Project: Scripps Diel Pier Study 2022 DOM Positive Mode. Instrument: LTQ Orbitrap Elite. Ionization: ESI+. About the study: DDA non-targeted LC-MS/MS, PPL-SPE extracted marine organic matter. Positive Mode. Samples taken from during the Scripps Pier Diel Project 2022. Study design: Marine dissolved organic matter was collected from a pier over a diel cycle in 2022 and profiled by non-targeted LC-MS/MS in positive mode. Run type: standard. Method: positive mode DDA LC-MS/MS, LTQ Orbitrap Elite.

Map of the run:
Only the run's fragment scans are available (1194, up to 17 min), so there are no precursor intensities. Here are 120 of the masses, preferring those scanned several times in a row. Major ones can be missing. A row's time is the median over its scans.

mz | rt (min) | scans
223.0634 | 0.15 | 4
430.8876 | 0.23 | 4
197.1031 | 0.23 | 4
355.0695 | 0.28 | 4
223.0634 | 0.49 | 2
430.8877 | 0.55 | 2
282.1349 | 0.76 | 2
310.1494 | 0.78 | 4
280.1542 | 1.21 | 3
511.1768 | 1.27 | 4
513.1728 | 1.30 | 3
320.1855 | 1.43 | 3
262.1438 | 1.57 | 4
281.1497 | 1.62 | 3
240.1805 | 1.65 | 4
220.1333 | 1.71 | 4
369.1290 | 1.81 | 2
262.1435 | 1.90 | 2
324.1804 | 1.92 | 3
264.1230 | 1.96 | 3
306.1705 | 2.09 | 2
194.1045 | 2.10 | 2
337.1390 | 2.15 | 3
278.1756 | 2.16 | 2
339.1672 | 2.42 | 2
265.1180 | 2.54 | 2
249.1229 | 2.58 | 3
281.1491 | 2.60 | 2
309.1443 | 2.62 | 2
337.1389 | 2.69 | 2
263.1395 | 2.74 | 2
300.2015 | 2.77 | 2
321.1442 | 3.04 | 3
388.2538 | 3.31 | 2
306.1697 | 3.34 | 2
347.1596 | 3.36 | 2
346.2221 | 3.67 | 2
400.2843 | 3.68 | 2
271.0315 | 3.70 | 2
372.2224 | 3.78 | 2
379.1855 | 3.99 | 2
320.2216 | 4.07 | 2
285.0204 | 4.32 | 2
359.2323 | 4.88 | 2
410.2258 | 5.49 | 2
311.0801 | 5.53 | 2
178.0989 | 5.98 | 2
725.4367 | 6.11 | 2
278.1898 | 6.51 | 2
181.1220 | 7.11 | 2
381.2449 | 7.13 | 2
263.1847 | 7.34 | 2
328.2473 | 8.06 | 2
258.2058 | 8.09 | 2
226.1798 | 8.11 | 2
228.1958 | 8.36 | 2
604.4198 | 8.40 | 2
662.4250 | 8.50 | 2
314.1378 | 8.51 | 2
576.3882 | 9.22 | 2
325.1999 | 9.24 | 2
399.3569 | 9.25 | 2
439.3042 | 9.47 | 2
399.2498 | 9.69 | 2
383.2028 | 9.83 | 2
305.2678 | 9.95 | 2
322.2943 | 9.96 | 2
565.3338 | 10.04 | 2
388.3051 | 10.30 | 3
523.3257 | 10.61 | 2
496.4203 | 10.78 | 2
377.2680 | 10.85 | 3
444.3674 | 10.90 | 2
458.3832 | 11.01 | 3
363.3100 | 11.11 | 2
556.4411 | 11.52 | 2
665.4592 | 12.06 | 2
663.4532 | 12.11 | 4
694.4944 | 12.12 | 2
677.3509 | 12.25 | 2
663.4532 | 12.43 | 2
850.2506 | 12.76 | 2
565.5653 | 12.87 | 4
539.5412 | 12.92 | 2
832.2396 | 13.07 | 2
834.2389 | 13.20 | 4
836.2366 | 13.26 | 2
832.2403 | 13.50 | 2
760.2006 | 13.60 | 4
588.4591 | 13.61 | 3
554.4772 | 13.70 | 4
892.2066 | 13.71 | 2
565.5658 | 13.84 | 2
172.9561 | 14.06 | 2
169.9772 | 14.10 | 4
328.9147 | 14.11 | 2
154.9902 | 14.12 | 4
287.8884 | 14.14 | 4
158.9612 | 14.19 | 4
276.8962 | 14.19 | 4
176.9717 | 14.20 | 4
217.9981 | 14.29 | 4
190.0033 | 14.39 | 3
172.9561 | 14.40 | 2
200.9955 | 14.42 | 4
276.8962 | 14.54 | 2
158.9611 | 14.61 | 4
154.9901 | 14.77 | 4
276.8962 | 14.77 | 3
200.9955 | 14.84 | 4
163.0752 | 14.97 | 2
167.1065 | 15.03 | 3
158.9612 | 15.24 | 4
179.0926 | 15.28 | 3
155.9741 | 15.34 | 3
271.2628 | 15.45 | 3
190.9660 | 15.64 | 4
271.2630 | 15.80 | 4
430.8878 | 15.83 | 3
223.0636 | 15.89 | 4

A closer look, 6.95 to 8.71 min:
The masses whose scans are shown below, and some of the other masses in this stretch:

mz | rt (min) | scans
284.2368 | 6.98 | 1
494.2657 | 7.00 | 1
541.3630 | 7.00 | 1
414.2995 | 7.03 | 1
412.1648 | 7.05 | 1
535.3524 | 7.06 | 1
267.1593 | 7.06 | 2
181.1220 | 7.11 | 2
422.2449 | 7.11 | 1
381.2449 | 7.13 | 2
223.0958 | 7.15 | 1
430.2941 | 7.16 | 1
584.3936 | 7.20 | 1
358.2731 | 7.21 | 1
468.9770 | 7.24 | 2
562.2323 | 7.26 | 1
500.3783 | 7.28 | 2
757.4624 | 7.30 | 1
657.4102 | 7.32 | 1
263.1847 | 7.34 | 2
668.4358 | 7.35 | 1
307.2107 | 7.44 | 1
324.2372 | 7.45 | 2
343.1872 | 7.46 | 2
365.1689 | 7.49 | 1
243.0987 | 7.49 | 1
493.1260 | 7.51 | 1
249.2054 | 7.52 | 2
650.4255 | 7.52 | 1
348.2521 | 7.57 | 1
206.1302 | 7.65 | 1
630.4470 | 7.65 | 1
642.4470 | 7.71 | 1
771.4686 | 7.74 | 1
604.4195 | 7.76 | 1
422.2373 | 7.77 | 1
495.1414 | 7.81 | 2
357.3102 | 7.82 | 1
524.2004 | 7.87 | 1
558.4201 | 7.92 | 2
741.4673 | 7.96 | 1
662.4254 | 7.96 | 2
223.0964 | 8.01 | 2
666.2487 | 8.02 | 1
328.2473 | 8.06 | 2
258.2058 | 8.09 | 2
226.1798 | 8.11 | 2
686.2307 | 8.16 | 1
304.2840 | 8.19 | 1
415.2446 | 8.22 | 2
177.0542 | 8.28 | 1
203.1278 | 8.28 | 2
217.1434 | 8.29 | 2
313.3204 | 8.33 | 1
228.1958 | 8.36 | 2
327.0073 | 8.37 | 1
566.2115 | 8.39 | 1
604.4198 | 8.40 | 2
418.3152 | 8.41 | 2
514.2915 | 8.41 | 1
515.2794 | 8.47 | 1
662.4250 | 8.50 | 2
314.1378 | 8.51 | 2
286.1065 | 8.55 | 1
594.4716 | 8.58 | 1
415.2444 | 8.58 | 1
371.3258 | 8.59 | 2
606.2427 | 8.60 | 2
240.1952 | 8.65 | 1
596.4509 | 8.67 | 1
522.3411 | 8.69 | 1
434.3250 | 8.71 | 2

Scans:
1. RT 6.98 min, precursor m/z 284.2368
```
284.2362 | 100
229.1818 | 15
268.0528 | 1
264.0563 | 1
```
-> C20H30N+; most likely C20H29N as [M+H]+. No structure assigned.
Peak assignments: 229.1818 C16H23N+•; 284.2362 C20H30N+ precursor

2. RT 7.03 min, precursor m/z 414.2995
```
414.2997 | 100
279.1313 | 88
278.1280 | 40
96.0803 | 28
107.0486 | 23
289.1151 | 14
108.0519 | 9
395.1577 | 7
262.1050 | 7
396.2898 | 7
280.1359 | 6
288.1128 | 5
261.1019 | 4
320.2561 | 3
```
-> Small ions: 107.0486 C7H7O+, 96.0803 C6H10N+.

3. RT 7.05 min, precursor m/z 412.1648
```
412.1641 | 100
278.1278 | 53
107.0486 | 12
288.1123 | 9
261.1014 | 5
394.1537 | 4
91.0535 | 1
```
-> Coelenteramide, C25H21N3O3, [M+H]+, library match (level 2). SMILES O=C(Cc1ccc(O)cc1)Nc1ncc(-c2ccc(O)cc2)nc1Cc1ccccc1. Belongs to Benzenoids / Benzene and substituted derivatives.
Peak assignments: 91.0535 C7H7+ benzyl/tropylium; 107.0486 C7H7O+ hydroxybenzyl; 261.1014 C17H13N2O+; 278.1278 C17H16N3O+; 288.1123 C18H14N3O+; 394.1537 C25H20N3O2+ (loss of H2O); 412.1641 C25H22N3O3+ precursor

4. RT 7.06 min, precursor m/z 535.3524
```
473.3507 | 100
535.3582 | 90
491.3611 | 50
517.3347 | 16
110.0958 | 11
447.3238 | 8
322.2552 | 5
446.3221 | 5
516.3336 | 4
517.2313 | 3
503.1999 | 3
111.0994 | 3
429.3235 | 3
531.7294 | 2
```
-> Losses from the precursor: CO2 to 491.3611. Small ions: 110.0958 C7H12N+. Formula candidates: C33H47N2O4+ 0.25.

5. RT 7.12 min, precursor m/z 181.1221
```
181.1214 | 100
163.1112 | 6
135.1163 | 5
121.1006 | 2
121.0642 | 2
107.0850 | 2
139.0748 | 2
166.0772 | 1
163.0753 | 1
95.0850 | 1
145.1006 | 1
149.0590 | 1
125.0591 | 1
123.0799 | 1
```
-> Ion formula C11H17O2+; adduct and structure open.
Peak assignments: 95.0850 C7H11+ (loss of C4H6O2); 107.0850 C8H11+ (loss of C3H6O2); 121.0642 C8H9O+ (loss of C3H8O); 121.1006 C9H13+ (loss of C2H4O2); 123.0799 C8H11O+ (loss of C3H6O); 125.0591 C7H9O2+ (loss of C4H8); 135.1163 C10H15+ (loss of CH2O2); 139.0748 C8H11O2+ (loss of C3H6); 145.1006 C11H13+ (loss of 2 H2O); 163.1112 C11H15O+ (loss of H2O); 181.1214 C11H17O2+ precursor
Ranked candidates for C11H16O2 [M+H]+: Dihydroactinidiolide, CC1(C)CCCC2(C)OC(=O)C=C12 (0.44); 4,4-dimethyl-2-(2-oxopropyl)cyclohex-2-en-1-one, CC(=O)CC1=CC(C)(C)CCC1=O (0.03); other (0.53)

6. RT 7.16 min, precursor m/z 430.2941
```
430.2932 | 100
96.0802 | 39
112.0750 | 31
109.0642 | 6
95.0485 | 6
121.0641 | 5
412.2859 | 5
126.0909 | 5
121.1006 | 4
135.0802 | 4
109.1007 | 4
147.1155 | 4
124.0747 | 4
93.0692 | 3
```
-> Ion formula C26H40NO4+; adduct and structure open.
Peak assignments: 93.0692 C7H9+; 95.0485 C6H7O+; 96.0802 C6H10N+; 109.0642 C7H9O+; 109.1007 C8H13+; 112.0750 C6H10NO+; 121.0641 C8H9O+; 121.1006 C9H13+; 124.0747 C7H10NO+; 126.0909 C7H12NO+; 135.0802 C9H11O+; 147.1155 C11H15+; 430.2932 C26H40NO4+ precursor

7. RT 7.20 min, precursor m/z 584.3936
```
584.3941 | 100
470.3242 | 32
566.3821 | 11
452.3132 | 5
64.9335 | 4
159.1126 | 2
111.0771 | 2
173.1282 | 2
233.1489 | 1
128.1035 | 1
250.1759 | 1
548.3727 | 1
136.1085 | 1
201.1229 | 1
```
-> Losses from the precursor: H2O to 566.3821. Small ions: 159.1126 C7H15N2O2+.

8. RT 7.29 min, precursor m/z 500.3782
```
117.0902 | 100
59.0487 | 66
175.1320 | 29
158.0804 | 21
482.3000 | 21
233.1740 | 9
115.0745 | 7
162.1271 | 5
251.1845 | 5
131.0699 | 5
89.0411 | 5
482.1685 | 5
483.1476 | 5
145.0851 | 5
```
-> Ion formula C24H54NO9+; adduct and structure open. Class: Organooxygen compounds.
Peak assignments: 59.0487 C3H7O+; 115.0745 C6H11O2+; 117.0902 C6H13O2+; 131.0699 C6H11O3+; 145.0851 C7H13O3+; 158.0804 C7H12NO3+; 162.1271 C11H16N+; 175.1320 C9H19O3+; 233.1740 C12H25O4+; 251.1845 C12H27O5+

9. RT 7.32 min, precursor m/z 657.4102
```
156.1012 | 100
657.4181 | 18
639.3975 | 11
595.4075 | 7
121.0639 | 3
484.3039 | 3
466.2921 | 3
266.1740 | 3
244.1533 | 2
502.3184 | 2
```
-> Best ion formula, uncertain: C37H57N2O8+.
Peak assignments: 156.1012 C8H14NO2+; 595.4075 C36H55N2O5+ (loss of CH2O3); 639.3975 C37H55N2O7+ (loss of H2O)

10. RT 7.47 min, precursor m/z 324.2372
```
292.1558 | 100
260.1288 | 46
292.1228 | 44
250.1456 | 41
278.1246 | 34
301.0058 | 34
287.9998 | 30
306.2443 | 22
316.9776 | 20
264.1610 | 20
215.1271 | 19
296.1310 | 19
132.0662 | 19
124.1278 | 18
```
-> No annotation.

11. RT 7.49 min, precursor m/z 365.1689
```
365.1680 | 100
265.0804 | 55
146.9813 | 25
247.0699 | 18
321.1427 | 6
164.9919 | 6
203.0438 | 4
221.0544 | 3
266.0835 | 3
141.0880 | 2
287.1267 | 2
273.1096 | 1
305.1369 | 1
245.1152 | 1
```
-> Likely bis(2-butoxyethyl) 2-hydroxyethyl phosphate, CCCCOCCOP(=O)(OCCO)OCCOCCCC (C14H31O7P, [M+Na]+). Class: Organic phosphoric acids and derivatives.
Peak assignments: 146.9813 C2H5NaO4P+; 164.9919 C2H7NaO5P+; 203.0438 C6H13NaO4P+; 221.0544 C6H15NaO5P+; 247.0699 C8H17NaO5P+; 265.0804 C8H19NaO6P+; 321.1427 C12H27NaO6P+ (loss of C2H4O); 365.1680 C14H31NaO7P+ precursor
Ranked candidates for C14H31O7P [M+Na]+: bis(2-butoxyethyl) 2-hydroxyethyl phosphate, CCCCOCCOP(=O)(OCCO)OCCOCCCC (0.73); other (0.27)

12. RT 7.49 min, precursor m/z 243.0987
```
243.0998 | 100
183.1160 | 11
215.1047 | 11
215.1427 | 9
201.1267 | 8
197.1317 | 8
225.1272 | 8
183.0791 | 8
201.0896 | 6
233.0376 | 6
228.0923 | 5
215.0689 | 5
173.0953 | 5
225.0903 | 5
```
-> Best ion formula, uncertain: C13H16NaO3+.

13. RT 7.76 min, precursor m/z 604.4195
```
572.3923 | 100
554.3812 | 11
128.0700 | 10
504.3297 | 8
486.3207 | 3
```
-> Ion formula C35H58NO7+; adduct and structure open.
Peak assignments: 128.0700 C6H10NO2+; 504.3297 C29H46NO6+; 554.3812 C34H52NO5+; 572.3923 C34H54NO6+ (loss of CH4O)

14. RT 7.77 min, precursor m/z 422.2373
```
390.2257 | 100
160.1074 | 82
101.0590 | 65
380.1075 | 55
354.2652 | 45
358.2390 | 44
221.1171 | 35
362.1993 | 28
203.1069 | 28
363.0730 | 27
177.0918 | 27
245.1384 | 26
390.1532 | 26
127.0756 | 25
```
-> Small ions: 160.1074 C6H14N3O2+, 101.0590 C5H9O2+.

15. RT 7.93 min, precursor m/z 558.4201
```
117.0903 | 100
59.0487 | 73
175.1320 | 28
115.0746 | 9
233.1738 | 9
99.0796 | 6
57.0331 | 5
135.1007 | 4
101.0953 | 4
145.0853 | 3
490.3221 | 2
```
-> PPG (9), CC(O)COC(C)COC(C)COC(C)COC(C)COC(C)COC(C)COC(C)COC(C)CO; C27H56O10, [M+NH4]+. No standard was run. Class: Organooxygen compounds.
Peak assignments: 57.0331 C3H5O+; 59.0487 C3H7O+; 99.0796 C6H11O+; 115.0746 C6H11O2+; 117.0903 C6H13O2+; 135.1007 C6H15O3+; 175.1320 C9H19O3+; 233.1738 C12H25O4+
Ranked candidates for C27H56O10 [M+NH4]+: PPG (9), CC(O)COC(C)COC(C)COC(C)COC(C)COC(C)COC(C)COC(C)COC(C)CO (0.94); other (0.06)

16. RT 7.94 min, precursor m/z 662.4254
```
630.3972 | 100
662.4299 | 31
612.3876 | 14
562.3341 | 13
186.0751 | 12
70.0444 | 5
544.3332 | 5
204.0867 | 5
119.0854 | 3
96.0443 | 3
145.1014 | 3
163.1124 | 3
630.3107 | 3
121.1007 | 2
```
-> Best ion formula, uncertain: C37H60NO9+.
Peak assignments: 186.0751 C8H12NO4+; 204.0867 C8H14NO5+; 562.3341 C31H48NO8+; 612.3876 C36H54NO7+; 630.3972 C36H56NO8+ (loss of CH4O); 662.4299 C37H60NO9+ precursor

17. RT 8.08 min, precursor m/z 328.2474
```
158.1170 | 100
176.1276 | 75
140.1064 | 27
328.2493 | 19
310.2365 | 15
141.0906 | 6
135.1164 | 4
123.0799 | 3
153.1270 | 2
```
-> [M+H]+ of C18H33NO4; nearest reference CC(C)CC1NC(=O)CCCCCCCC(C)OC(=O)CC1O, or a close isomer.
Peak assignments: 123.0799 C8H11O+; 135.1164 C10H15+; 140.1064 C8H14NO+; 158.1170 C8H16NO2+; 176.1276 C8H18NO3+; 310.2365 C18H32NO3+ (loss of H2O); 328.2493 C18H34NO4+ precursor

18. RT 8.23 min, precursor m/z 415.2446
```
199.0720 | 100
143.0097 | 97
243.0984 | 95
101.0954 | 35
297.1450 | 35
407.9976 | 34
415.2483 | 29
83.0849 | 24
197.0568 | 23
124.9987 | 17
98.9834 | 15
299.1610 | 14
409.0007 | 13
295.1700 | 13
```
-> [M+H]+ of C18H39O8P; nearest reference P(=O)(OCCOCCCC)(OCCOCCCC)OCCOCCC(C)O, or a close isomer.
Peak assignments: 83.0849 C6H11+; 98.9834 H4O4P+; 101.0954 C6H13O+; 124.9987 C2H6O4P+; 143.0097 C2H8O5P+; 197.0568 C6H14O5P+; 199.0720 C6H16O5P+; 243.0984 C8H20O6P+; 297.1450 C12H26O6P+; 299.1610 C12H28O6P+; 415.2483 C18H40O8P+ precursor

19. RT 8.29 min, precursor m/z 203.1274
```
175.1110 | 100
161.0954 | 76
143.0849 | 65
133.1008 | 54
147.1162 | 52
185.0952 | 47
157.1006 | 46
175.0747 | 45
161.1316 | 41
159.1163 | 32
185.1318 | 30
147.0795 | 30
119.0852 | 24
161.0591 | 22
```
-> Best ion formula, uncertain: C10H19O4+. May be an in-source fragment.

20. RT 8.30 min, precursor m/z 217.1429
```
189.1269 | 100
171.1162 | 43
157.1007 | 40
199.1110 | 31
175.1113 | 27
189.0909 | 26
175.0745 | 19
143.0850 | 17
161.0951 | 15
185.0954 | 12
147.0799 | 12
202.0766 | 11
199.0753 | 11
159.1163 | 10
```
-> C11H21O4+; most likely C11H20O4 as [M+H]+. No structure assigned.

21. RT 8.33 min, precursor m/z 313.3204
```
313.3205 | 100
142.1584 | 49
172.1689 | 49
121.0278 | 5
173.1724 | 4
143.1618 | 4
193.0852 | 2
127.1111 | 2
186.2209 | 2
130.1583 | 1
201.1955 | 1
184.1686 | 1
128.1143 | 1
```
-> C19H41N2O+; most likely C19H40N2O as [M+H]+. No structure assigned. Class: Carboxylic acids and derivatives.
Peak assignments: 142.1584 C9H20N+; 172.1689 C10H22NO+; 313.3205 C19H41N2O+ precursor
Ranked candidates for C19H40N2O [M+H]+: CCCCCCCCNCCC(=O)NCCCCCCCC (in silico) (0.10); other (0.90)

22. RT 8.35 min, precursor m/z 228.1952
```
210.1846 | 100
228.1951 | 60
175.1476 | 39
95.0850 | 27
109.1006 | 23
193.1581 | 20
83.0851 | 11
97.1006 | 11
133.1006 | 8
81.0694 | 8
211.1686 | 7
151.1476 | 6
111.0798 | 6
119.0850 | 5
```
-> Ion formula C13H26NO2+; adduct and structure open. Class: Fatty Acyls.
Peak assignments: 81.0694 C6H9+; 83.0851 C6H11+; 95.0850 C7H11+; 97.1006 C7H13+; 109.1006 C8H13+; 111.0798 C7H11O+; 119.0850 C9H11+; 133.1006 C10H13+; 151.1476 C11H19+ (loss of C2H7NO2); 175.1476 C13H19+ (loss of 2 H2O + NH3); 193.1581 C13H21O+ (loss of H2O + NH3); 210.1846 C13H24NO+ (loss of H2O); 211.1686 C13H23O2+ (loss of NH3); 228.1951 C13H26NO2+ precursor

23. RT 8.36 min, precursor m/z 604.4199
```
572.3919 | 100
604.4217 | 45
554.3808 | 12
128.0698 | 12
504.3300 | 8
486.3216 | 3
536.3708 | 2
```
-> Ion formula C35H58NO7+; adduct and structure open.
Peak assignments: 128.0698 C6H10NO2+; 504.3300 C29H46NO6+; 554.3808 C34H52NO5+; 572.3919 C34H54NO6+ (loss of CH4O); 604.4217 C35H58NO7+ precursor

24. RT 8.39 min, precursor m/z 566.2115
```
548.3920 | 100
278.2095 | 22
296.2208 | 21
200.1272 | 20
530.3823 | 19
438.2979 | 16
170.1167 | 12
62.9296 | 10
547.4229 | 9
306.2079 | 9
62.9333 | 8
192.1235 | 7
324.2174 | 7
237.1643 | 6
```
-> Small ions: 170.1167 C9H16NO2+.

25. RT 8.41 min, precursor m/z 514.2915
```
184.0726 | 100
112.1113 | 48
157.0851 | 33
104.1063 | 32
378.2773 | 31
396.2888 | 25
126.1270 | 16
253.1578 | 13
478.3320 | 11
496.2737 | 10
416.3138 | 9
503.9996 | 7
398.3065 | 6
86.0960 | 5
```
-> Lipid: LPC 18:5 (C26H44NO7P, [M+H]+).
Peak assignments: 86.0960 C5H12N+; 104.1063 C5H14NO+; 112.1113 C7H14N+; 126.1270 C8H16N+; 157.0851 C8H13O3+; 184.0726 C5H15NO4P+; 253.1578 C18H21O+; 416.3138 C26H42NO3+ (loss of H3PO4)

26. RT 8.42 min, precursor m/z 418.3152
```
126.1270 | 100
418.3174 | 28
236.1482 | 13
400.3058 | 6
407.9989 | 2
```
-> Best ion formula, uncertain: C22H44NO6+.
Peak assignments: 126.1270 C8H16N+; 236.1482 C10H22NO5+; 418.3174 C22H44NO6+ precursor

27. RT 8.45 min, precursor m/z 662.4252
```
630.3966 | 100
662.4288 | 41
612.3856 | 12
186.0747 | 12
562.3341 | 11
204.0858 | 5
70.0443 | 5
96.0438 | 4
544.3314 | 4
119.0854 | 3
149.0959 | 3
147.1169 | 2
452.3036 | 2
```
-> Best ion formula, uncertain: C37H60NO9+.
Peak assignments: 96.0438 C5H6NO+; 186.0747 C8H12NO4+; 204.0858 C8H14NO5+; 562.3341 C31H48NO8+; 612.3856 C36H54NO7+; 630.3966 C36H56NO8+ (loss of CH4O); 662.4288 C37H60NO9+ precursor

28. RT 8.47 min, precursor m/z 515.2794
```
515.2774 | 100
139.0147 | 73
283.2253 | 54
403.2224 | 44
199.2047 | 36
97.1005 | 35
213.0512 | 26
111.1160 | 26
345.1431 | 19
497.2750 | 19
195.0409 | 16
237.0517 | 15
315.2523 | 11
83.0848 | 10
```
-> Small ions: 111.1160 C8H15+, 97.1005 C7H13+, 83.0848 C6H11+.

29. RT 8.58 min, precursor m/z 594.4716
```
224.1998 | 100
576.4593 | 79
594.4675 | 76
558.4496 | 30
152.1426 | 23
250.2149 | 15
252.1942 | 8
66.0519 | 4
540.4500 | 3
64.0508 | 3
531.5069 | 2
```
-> Ion formula C35H64NO6+; adduct and structure open.
Peak assignments: 152.1426 C10H18N+; 224.1998 C14H26NO+; 250.2149 C16H28NO+; 252.1942 C15H26NO2+; 558.4496 C35H60NO4+ (loss of 2 H2O); 576.4593 C35H62NO5+ (loss of H2O); 594.4675 C35H64NO6+ precursor

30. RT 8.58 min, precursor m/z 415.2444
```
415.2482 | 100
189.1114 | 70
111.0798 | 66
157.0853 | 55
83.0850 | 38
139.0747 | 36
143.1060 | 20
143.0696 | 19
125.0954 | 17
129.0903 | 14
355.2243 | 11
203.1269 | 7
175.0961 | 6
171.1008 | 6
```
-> Small ions: 171.1008 C9H15O3+, 157.0853 C8H13O3+, 143.1060 C8H15O2+, 143.0696 C7H11O3+, 129.0903 C7H13O2+, 125.0954 C8H13O+, 111.0798 C7H11O+, 83.0850 C6H11+. Formula candidates: C18H40O8P+ 0.17; C20H35N2O7+ 0.09.

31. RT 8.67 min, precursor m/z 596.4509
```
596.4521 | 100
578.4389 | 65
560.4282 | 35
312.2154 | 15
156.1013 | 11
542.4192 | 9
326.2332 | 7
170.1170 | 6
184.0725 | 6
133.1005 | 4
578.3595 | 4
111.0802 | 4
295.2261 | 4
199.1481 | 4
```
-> Ion formula C34H62NO7+; adduct and structure open.
Peak assignments: 111.0802 C7H11O+; 133.1005 C10H13+; 156.1013 C8H14NO2+; 170.1170 C9H16NO2+; 199.1481 C15H19+; 295.2261 C18H31O3+; 312.2154 C17H30NO4+; 542.4192 C34H56NO4+ (loss of 3 H2O); 560.4282 C34H58NO5+ (loss of 2 H2O); 578.4389 C34H60NO6+ (loss of H2O); 596.4521 C34H62NO7+ precursor

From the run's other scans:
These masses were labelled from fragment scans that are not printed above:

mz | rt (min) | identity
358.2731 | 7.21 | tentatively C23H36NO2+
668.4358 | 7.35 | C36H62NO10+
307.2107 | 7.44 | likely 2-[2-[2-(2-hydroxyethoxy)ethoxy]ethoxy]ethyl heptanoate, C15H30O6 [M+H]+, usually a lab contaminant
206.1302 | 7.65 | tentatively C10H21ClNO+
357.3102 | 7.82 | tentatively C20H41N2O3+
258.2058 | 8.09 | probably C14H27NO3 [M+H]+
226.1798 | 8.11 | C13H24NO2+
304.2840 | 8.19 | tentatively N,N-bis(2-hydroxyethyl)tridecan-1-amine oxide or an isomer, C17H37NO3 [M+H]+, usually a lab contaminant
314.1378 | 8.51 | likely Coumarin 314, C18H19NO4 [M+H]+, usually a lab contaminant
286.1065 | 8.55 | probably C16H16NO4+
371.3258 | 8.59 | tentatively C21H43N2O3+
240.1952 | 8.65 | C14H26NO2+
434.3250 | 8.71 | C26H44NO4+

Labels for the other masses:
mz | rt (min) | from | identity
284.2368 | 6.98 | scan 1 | probably C20H29N [M+H]+
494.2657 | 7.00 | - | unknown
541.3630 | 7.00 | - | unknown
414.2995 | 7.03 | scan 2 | unknown
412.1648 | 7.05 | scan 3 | putatively Coelenteramide, C25H21N3O3 [M+H]+
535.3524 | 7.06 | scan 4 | unknown
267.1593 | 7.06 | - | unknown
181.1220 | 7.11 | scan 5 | C11H17O2+
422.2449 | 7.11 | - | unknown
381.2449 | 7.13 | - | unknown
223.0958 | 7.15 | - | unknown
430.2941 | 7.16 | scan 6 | C26H40NO4+
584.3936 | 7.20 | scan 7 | unknown
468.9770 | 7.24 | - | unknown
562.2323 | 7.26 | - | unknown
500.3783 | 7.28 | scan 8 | C24H54NO9+
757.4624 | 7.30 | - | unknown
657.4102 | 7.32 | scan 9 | tentatively C37H57N2O8+
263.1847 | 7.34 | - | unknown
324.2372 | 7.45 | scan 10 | unknown
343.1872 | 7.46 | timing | probably [M+H]+ of the molecule that gives 365.1689 (likely bis(2-butoxyethyl) 2-hydroxyethyl phosphate), usually a lab contaminant
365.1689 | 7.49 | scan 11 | likely bis(2-butoxyethyl) 2-hydroxyethyl phosphate, C14H31O7P [M+Na]+, usually a lab contaminant
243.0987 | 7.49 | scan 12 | tentatively C13H16NaO3+
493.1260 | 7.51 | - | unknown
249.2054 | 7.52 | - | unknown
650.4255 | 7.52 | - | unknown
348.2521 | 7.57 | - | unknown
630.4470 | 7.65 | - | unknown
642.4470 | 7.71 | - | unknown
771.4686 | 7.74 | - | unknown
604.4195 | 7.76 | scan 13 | C35H58NO7+
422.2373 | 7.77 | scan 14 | unknown
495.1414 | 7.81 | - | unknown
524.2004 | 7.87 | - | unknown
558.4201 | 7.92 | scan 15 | PPG (9), C27H56O10 [M+NH4]+, usually a lab contaminant
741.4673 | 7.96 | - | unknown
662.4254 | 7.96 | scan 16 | tentatively C37H60NO9+
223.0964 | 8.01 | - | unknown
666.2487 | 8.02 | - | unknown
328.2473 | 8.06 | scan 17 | tentatively CC(C)CC1NC(=O)CCCCCCCC(C)OC(=O)CC1O or an isomer, C18H33NO4 [M+H]+
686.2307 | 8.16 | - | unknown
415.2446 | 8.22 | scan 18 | tentatively CCCCOCCOP(=O)(OCCOCCCC)OCCOCCC(C)O or an isomer, C18H39O8P [M+H]+, usually a lab contaminant
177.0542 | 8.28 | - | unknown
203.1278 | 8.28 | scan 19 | tentatively C10H19O4+
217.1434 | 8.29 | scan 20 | probably C11H20O4 [M+H]+
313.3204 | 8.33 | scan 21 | probably C19H40N2O [M+H]+
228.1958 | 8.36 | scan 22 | C13H26NO2+
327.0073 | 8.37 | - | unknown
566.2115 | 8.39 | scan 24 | unknown
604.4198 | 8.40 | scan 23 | C35H58NO7+
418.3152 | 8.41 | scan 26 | tentatively C22H44NO6+
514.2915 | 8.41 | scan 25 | LPC 18:5, C26H44NO7P [M+H]+
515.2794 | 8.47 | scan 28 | unknown
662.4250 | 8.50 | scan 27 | tentatively C37H60NO9+
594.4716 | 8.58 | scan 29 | C35H64NO6+
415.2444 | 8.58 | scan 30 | unknown
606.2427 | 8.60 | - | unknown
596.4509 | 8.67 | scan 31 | C34H62NO7+
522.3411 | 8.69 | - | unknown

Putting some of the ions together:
- At 7.49 min, 2 masses probably come from one molecule, likely bis(2-butoxyethyl) 2-hydroxyethyl phosphate (C14H31O7P), usually a lab contaminant: 365.1689 [M+Na]+ and 343.1872 [M+H]+.